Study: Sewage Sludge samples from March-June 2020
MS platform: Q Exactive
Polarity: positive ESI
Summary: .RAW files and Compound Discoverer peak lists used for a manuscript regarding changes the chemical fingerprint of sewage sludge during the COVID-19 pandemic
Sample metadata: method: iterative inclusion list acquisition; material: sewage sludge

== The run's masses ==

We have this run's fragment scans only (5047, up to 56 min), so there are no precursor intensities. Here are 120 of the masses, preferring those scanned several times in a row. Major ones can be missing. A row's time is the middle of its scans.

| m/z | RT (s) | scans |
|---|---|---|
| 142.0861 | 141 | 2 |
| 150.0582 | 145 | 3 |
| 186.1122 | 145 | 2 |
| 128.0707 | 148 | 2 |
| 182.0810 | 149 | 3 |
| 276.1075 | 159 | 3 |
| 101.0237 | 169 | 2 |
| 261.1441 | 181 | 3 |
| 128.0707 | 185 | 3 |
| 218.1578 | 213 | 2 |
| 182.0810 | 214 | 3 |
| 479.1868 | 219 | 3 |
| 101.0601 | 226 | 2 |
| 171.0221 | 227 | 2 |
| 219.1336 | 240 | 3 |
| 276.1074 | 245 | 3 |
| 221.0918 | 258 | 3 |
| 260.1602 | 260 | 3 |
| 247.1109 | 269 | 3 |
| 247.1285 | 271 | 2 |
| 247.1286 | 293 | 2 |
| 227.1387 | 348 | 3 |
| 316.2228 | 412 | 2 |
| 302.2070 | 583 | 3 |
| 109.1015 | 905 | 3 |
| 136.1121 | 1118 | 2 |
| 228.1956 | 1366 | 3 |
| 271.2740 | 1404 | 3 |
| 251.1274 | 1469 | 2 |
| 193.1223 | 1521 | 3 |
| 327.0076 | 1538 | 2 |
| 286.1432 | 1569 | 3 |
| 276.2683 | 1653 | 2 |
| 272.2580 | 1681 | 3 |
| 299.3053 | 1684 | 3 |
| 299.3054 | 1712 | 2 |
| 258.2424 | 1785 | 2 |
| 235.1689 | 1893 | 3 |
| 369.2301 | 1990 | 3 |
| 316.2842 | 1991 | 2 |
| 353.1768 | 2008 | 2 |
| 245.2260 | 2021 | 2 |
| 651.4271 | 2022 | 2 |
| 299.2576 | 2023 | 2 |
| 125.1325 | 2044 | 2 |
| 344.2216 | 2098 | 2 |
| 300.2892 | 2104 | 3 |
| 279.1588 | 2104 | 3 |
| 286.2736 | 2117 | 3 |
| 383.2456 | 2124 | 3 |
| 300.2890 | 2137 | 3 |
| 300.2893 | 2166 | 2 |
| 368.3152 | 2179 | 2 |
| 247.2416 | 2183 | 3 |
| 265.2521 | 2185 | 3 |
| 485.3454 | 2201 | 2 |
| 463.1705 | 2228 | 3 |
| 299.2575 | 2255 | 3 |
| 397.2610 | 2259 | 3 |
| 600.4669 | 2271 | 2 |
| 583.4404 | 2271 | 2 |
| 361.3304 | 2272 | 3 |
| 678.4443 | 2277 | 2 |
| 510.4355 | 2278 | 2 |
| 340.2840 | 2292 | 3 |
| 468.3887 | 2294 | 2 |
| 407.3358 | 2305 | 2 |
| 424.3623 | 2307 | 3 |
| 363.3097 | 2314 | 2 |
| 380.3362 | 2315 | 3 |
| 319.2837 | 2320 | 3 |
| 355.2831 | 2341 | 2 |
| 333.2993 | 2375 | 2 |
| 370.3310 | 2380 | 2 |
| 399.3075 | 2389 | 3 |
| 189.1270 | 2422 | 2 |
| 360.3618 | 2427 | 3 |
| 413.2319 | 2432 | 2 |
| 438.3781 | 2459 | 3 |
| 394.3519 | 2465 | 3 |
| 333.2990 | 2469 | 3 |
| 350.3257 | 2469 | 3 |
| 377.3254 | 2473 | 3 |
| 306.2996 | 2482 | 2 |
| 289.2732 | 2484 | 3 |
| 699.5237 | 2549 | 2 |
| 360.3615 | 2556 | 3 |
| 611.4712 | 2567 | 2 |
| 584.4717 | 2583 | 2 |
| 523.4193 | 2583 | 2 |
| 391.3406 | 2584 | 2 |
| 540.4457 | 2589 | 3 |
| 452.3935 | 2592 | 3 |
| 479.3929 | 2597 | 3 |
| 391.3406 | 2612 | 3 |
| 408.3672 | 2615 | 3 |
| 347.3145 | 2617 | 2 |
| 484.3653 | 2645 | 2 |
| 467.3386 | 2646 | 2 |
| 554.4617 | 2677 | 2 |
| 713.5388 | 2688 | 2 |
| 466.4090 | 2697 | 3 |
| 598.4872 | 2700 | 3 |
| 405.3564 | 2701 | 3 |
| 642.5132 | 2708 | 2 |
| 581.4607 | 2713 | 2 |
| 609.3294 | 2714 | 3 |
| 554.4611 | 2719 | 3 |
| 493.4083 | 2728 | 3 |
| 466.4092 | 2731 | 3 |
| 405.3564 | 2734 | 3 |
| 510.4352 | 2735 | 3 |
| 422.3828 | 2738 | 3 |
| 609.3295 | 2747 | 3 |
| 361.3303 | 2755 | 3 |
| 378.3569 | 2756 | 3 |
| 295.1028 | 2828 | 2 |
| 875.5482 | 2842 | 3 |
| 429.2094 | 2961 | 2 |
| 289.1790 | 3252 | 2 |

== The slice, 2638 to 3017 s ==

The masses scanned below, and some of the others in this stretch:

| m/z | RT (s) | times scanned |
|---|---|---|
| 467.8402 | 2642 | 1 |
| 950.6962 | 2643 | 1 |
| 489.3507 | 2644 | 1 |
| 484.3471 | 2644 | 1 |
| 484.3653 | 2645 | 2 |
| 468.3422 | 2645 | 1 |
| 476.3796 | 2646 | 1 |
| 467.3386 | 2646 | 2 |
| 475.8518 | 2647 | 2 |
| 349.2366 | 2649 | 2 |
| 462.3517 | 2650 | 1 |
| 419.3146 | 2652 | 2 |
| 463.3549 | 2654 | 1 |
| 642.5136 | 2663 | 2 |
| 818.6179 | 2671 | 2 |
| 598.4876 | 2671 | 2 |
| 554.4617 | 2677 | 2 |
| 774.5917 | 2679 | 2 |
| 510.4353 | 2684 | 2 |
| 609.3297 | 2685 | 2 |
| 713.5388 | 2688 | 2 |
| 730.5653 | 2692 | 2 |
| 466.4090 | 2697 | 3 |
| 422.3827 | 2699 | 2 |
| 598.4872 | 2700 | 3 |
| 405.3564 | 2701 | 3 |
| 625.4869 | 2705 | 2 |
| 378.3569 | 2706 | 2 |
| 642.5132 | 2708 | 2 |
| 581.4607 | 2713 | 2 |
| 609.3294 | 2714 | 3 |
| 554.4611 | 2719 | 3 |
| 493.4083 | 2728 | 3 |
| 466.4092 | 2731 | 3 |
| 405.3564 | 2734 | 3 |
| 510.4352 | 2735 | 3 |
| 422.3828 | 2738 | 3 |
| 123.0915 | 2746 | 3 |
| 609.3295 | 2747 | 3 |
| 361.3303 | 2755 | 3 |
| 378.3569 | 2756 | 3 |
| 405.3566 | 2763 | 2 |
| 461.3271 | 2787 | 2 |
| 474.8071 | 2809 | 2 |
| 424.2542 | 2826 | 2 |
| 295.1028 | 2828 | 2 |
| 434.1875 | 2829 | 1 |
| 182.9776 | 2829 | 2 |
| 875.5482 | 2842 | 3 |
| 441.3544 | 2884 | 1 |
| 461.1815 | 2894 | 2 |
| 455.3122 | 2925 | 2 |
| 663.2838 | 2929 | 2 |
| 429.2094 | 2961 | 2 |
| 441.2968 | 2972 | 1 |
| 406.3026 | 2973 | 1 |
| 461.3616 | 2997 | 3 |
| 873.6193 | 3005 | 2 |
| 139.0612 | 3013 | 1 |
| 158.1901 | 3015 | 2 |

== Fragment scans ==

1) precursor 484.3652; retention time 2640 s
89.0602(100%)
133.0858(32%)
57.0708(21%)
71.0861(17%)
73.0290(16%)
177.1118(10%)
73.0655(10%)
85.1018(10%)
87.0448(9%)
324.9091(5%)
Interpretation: Fragments with one fitting formula: 89.0602 C4H9O2+, 87.0448 C4H7O2+, 85.1018 C6H13+, 73.0290 C3H5O2+, 71.0861 C5H11+.

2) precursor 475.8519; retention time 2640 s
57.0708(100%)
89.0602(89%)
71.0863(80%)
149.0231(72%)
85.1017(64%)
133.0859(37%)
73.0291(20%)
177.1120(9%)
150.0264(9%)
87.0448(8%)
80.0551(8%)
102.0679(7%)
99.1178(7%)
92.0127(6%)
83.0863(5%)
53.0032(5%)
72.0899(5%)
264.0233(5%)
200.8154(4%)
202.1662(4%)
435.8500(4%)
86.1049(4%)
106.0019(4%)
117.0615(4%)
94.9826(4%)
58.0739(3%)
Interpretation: Fragments with one fitting formula: 133.0859 C6H13O3+, 89.0602 C4H9O2+, 87.0448 C4H7O2+, 85.1017 C6H13+, 73.0291 C3H5O2+, 71.0863 C5H11+.

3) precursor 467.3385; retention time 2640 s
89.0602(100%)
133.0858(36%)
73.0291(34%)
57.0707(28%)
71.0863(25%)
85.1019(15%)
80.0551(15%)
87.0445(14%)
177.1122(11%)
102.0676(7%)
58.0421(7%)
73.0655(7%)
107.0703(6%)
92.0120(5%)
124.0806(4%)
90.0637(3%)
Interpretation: Fragments with one fitting formula: 133.0858 C6H13O3+, 107.0703 C4H11O3+, 89.0602 C4H9O2+, 87.0445 C4H7O2+, 85.1019 C6H13+, 73.0291 C3H5O2+.

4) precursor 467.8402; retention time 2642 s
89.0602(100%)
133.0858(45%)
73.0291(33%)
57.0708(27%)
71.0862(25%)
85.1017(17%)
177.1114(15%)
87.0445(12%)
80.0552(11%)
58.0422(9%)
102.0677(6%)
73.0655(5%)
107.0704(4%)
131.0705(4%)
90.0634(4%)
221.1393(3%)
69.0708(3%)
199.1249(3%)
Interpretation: Fragments with one fitting formula: 133.0858 C6H13O3+, 89.0602 C4H9O2+, 87.0445 C4H7O2+, 85.1017 C6H13+, 73.0655 C4H9O+, 73.0291 C3H5O2+, 71.0862 C5H11+.

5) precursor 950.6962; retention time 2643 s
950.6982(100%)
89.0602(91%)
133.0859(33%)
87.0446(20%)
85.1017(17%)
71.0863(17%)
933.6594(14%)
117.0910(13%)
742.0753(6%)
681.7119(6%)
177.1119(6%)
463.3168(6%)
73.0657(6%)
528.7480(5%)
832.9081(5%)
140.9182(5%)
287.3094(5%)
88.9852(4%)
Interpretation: Tentatively CCCCCCCCCCCCCCCOCCOCCOCCOCCOCCOCCOCCOCCOCCOCCOCCOCCOCCOCCOCCOCCO or a related isomer (C47H96O17, [M+NH4]+). Confidence 0.53. Likely class: Organooxygen compounds.
Peaks: 950.6982 = C47H100NO17+ precursor; 177.1119 = C8H17O4+; 133.0859 = C6H13O3+; 117.0910 = C6H13O2+; 89.0602 = C4H9O2+; 87.0446 = C4H7O2+; 85.1017 = C6H13+; 73.0657 = C4H9O+; 71.0863 = C5H11+

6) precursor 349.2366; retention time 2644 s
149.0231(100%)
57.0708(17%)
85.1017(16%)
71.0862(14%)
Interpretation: Tentatively 2-O-(8-methylnonyl) 1-O-propyl benzene-1,2-dicarboxylate, CCCOC(=O)c1ccccc1C(=O)OCCCCCCCC(C)C or a related isomer (C21H32O4, [M+H]+). Confidence 0.52. Likely class: Benzene and substituted derivatives.
Peaks: 149.0231 = C8H5O3+; 85.1017 = C6H13+; 71.0862 = C5H11+; 57.0708 = C4H9+

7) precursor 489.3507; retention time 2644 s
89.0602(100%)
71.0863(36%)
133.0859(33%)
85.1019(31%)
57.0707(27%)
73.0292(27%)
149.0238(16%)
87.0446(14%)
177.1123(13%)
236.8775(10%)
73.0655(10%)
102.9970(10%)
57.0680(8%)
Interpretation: Fragments with one fitting formula: 133.0859 C6H13O3+, 89.0602 C4H9O2+, 87.0446 C4H7O2+, 85.1019 C6H13+, 73.0655 C4H9O+.

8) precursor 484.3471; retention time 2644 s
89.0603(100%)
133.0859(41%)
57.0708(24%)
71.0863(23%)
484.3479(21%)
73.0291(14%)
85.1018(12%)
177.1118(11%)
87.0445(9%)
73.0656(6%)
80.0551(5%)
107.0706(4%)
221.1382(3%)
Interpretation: Ranked ion formulas (unconfirmed): C23H50NO9+, score 0.56. Top candidate: [M+NH4]+ of C23H46O9. If C23H50NO9+: fragment formulas: 177.1118 C8H17O4+, 133.0859 C6H13O3+, 107.0706 C4H11O3+, 89.0603 C4H9O2+, 87.0445 C4H7O2+, 85.1018 C6H13+, 73.0656 C4H9O+, 73.0291 C3H5O2+, 71.0863 C5H11+, 57.0708 C4H9+.

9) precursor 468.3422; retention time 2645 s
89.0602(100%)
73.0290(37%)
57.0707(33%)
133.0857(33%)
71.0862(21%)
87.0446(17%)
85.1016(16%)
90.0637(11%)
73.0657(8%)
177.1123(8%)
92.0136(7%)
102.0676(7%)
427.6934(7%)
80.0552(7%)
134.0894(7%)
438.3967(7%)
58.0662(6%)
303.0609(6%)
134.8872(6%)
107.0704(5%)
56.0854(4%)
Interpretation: Fragments with one fitting formula: 107.0704 C4H11O3+, 89.0602 C4H9O2+, 87.0446 C4H7O2+, 85.1016 C6H13+, 73.0290 C3H5O2+, 71.0862 C5H11+.

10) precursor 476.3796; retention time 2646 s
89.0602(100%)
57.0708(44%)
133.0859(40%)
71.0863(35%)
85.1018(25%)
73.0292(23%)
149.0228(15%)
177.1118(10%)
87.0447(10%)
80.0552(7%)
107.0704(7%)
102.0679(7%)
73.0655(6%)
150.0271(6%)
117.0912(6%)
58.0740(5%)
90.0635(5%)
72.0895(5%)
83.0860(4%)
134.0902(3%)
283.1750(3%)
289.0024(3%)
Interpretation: Tentative composition C30H51O4+. The selected precursor is its M+1 isotope peak. Confidence 0.70.

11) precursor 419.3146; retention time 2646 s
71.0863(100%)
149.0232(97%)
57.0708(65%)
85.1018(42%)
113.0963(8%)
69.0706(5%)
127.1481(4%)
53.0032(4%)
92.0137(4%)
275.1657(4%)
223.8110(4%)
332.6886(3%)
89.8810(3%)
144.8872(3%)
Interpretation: Fragments with one fitting formula: 113.0963 C7H13O+, 85.1018 C6H13+.

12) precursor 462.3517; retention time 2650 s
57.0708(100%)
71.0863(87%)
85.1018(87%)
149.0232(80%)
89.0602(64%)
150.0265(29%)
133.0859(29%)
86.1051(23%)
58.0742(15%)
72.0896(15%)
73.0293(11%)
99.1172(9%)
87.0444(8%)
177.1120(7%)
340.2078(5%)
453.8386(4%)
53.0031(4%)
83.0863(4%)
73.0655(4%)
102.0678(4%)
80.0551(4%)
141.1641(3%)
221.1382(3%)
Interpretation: Fragments with one fitting formula: 133.0859 C6H13O3+, 99.1172 C7H15+, 89.0602 C4H9O2+, 87.0444 C4H7O2+, 85.1018 C6H13+.

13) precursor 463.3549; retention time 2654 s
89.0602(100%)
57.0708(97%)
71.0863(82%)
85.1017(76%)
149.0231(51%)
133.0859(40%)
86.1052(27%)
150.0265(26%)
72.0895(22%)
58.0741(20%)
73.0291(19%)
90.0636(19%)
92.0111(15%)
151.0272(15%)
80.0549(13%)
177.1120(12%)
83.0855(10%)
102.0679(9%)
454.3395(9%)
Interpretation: Fragments with one fitting formula: 133.0859 C6H13O3+, 89.0602 C4H9O2+, 85.1017 C6H13+, 83.0855 C6H11+, 73.0291 C3H5O2+.

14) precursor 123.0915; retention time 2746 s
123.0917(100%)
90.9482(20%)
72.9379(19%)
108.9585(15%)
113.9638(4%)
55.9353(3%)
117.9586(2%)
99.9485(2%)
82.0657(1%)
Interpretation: Tentative composition C7H11N2+. This spectrum alone may not be enough to confirm it.

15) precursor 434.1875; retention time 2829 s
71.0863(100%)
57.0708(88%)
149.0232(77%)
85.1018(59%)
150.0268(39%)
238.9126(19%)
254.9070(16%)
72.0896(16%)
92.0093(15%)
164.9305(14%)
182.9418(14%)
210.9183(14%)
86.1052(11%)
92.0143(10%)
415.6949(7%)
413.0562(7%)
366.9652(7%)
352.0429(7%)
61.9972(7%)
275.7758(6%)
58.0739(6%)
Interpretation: Fragments with one fitting formula: 85.1018 C6H13+, 71.0863 C5H11+.

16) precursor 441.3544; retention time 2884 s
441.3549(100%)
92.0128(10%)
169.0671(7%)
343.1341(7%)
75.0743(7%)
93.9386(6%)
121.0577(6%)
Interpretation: Tentative composition C24H50NaO5+. This ion alone may not settle the call.

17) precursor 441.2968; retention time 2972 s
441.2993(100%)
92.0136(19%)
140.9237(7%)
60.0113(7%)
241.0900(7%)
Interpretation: Ion formula C26H42NaO4+; adduct and structure open. This ion alone may not settle the call.

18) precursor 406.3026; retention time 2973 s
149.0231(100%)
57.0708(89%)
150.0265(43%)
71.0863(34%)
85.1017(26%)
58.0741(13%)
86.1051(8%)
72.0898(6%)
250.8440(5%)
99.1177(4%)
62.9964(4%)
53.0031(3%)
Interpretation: Tentatively 2-O-(7-methyloctyl) 1-O-octyl benzene-1,2-dicarboxylate, CCCCCCCCOC(=O)c1ccccc1C(=O)OCCCCCCC(C)C or a related isomer (C25H40O4, [M+H]+). Confidence 0.52. Likely class: Benzene and substituted derivatives. The selected precursor is its M+1 isotope peak.

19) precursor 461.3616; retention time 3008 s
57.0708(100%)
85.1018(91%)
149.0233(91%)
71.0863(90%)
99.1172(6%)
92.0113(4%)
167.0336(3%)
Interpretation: Tentatively CC(C)CCCCCCCCOC(=O)c1ccccc1C(=O)OCCCCCCCC(C)C or a related isomer (C29H48O4, [M+H]+). Confidence 0.51.
Ranked candidates for C29H48O4 [M+H]+: 16% CC(C)CCCCCCCCOC(=O)c1ccccc1C(=O)OCCCCCCCC(C)C; 8% 1-O-decyl 2-O-undecyl benzene-1,2-dicarboxylate, CCCCCCCCCCCOC(=O)c1ccccc1C(=O)OCCCCCCCCCC; 5% CC(C)CCCCCCCCCCOC(=O)c1ccccc1C(=O)OCCCCCC(C)C; 4% 1-O-decyl 2-O-(9-methyldecyl) benzene-1,2-dicarboxylate, CCCCCCCCCCOC(=O)c1ccccc1C(=O)OCCCCCCCCC(C)C; 3% 2-O-(8-methylnonyl) 1-O-undecyl benzene-1,2-dicarboxylate, CCCCCCCCCCCOC(=O)c1ccccc1C(=O)OCCCCCCCC(C)C; 64% other
Peaks: 149.0233 = C8H5O3+; 99.1172 = C7H15+; 85.1018 = C6H13+; 71.0863 = C5H11+; 57.0708 = C4H9+

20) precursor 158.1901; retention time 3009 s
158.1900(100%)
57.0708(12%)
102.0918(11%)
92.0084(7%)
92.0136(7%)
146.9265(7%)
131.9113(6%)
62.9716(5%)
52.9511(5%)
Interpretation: Ion formula C10H24N+; adduct and structure open.

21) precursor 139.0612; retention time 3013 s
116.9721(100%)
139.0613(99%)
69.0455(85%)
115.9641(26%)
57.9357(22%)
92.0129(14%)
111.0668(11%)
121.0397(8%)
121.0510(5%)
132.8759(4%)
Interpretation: Mass differences fit CO to 111.0668. Fragments with one fitting formula: 111.0668 C4H7N4+.

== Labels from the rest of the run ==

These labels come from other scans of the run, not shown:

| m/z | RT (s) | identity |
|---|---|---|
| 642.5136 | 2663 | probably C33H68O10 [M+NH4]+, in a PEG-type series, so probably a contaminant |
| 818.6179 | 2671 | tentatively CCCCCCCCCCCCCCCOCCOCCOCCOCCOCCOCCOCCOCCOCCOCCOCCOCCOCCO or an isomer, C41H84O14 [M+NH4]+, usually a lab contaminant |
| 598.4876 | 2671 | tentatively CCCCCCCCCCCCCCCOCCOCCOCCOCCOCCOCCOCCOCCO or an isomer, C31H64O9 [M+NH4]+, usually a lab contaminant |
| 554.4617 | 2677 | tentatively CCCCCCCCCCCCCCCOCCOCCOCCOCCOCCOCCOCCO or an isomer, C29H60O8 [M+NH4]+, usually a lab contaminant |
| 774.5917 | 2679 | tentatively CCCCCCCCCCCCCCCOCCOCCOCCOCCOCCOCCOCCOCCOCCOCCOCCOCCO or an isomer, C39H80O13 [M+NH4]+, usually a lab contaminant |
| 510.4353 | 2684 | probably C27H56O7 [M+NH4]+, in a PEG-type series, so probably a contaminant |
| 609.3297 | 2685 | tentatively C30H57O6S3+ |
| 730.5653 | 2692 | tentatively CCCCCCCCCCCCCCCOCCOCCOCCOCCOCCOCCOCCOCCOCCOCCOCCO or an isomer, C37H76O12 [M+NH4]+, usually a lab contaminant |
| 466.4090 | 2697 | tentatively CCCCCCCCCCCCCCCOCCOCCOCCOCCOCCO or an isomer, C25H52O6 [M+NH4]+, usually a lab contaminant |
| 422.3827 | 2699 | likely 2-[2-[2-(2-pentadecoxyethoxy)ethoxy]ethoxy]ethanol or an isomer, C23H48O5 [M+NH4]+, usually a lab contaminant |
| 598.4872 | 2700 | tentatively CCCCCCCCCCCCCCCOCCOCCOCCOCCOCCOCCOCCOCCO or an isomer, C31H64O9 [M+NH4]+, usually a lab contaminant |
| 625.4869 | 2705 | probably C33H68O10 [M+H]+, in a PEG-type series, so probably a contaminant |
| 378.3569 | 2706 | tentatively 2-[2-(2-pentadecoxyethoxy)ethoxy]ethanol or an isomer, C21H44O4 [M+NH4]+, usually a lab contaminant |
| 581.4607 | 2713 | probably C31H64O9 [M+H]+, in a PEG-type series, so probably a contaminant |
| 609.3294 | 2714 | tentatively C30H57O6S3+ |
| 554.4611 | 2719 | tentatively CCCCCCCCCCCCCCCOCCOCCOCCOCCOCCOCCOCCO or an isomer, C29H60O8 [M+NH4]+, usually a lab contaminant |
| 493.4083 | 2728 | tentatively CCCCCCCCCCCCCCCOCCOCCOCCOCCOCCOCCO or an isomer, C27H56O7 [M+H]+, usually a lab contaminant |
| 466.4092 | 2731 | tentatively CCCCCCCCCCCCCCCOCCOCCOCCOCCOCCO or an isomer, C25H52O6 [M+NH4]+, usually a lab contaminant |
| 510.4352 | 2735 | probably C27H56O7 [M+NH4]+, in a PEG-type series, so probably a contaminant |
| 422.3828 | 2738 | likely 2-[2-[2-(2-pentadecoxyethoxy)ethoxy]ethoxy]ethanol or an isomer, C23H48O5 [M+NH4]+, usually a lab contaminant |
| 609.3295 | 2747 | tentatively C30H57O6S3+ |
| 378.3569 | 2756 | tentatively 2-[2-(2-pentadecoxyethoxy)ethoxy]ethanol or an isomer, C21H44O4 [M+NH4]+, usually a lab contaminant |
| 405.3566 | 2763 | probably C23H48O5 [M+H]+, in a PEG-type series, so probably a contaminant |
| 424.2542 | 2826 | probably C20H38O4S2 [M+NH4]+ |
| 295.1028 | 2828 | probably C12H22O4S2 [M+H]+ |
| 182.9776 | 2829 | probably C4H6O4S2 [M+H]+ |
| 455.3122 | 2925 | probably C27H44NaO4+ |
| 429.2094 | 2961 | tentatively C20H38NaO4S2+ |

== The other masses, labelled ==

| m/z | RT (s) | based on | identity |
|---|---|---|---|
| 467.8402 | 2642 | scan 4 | not assigned |
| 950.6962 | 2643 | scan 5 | tentatively CCCCCCCCCCCCCCCOCCOCCOCCOCCOCCOCCOCCOCCOCCOCCOCCOCCOCCOCCOCCOCCO or an isomer, C47H96O17 [M+NH4]+, usually a lab contaminant |
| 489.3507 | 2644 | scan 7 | not assigned |
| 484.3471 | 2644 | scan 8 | not assigned |
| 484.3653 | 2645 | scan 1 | not assigned |
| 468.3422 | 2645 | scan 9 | not assigned |
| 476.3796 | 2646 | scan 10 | perhaps an isotope peak of C30H51O4+ |
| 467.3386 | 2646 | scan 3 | not assigned |
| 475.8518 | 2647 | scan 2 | not assigned |
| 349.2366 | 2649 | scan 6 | tentatively 2-O-(8-methylnonyl) 1-O-propyl benzene-1,2-dicarboxylate or an isomer, C21H32O4 [M+H]+, usually a lab contaminant |
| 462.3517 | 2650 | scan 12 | not assigned |
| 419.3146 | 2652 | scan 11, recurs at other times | not assigned (perhaps background, or a peak's tail) |
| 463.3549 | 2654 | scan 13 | not assigned |
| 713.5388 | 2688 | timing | probably [M+H]+ of the molecule that gives 730.5653 (C37H76O12), usually a lab contaminant |
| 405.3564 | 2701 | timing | probably [M+H]+ of the molecule that gives 422.3827 (C23H48O5), usually a lab contaminant |
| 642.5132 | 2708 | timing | probably [M+NH4]+ of the molecule that gives 625.4869 (C33H68O10), in a PEG-type series, so probably a contaminant |
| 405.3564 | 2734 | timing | probably [M+H]+ of the molecule that gives 422.3828 (C23H48O5), usually a lab contaminant |
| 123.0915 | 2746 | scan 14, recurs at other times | tentatively C7H11N2+ (perhaps background, or a peak's tail) |
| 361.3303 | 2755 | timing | probably [M+H]+ of the molecule that gives 378.3569 (tentatively 2-[2-(2-pentadecoxyethoxy)ethoxy]ethanol or an isomer), usually a lab contaminant |
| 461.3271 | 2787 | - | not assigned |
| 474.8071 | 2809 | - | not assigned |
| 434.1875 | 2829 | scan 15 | not assigned |
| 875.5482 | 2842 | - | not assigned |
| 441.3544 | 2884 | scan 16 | tentatively C24H50NaO5+ |
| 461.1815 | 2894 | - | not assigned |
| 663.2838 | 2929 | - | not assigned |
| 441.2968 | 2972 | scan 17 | probably C26H42NaO4+ |
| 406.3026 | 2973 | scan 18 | perhaps an isotope peak of C25H41O4+ |
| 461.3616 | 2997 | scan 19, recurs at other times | tentatively CC(C)CCCCCCCCOC(=O)c1ccccc1C(=O)OCCCCCCCC(C)C or an isomer, C29H48O4 [M+H]+, usually a lab contaminant (perhaps background, or a peak's tail) |
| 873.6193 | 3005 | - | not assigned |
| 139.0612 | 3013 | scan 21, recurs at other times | not assigned (perhaps background, or a peak's tail) |
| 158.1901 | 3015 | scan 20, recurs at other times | probably C10H24N+ (perhaps background, or a peak's tail) |

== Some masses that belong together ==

- At 2692 s, 2 masses probably come from one molecule, tentatively CCCCCCCCCCCCCCCOCCOCCOCCOCCOCCOCCOCCOCCOCCOCCOCCO or an isomer (C37H76O12), usually a lab contaminant: 730.5653 [M+NH4]+ and 713.5388 [M+H]+.
- At 2699 s, 2 masses probably come from one molecule, likely 2-[2-[2-(2-pentadecoxyethoxy)ethoxy]ethoxy]ethanol or an isomer (C23H48O5), usually a lab contaminant: 422.3827 [M+NH4]+ and 405.3564 [M+H]+.
- At 2705 s, 2 masses probably come from one molecule, C33H68O10, in a PEG-type series, so probably a contaminant: 625.4869 [M+H]+ and 642.5132 [M+NH4]+.
- At 2738 s, 2 masses probably come from one molecule, likely 2-[2-[2-(2-pentadecoxyethoxy)ethoxy]ethoxy]ethanol or an isomer (C23H48O5), usually a lab contaminant: 422.3828 [M+NH4]+ and 405.3564 [M+H]+.
- At 2756 s, 2 masses probably come from one molecule, tentatively 2-[2-(2-pentadecoxyethoxy)ethoxy]ethanol or an isomer (C21H44O4), usually a lab contaminant: 378.3569 [M+NH4]+ and 361.3303 [M+H]+.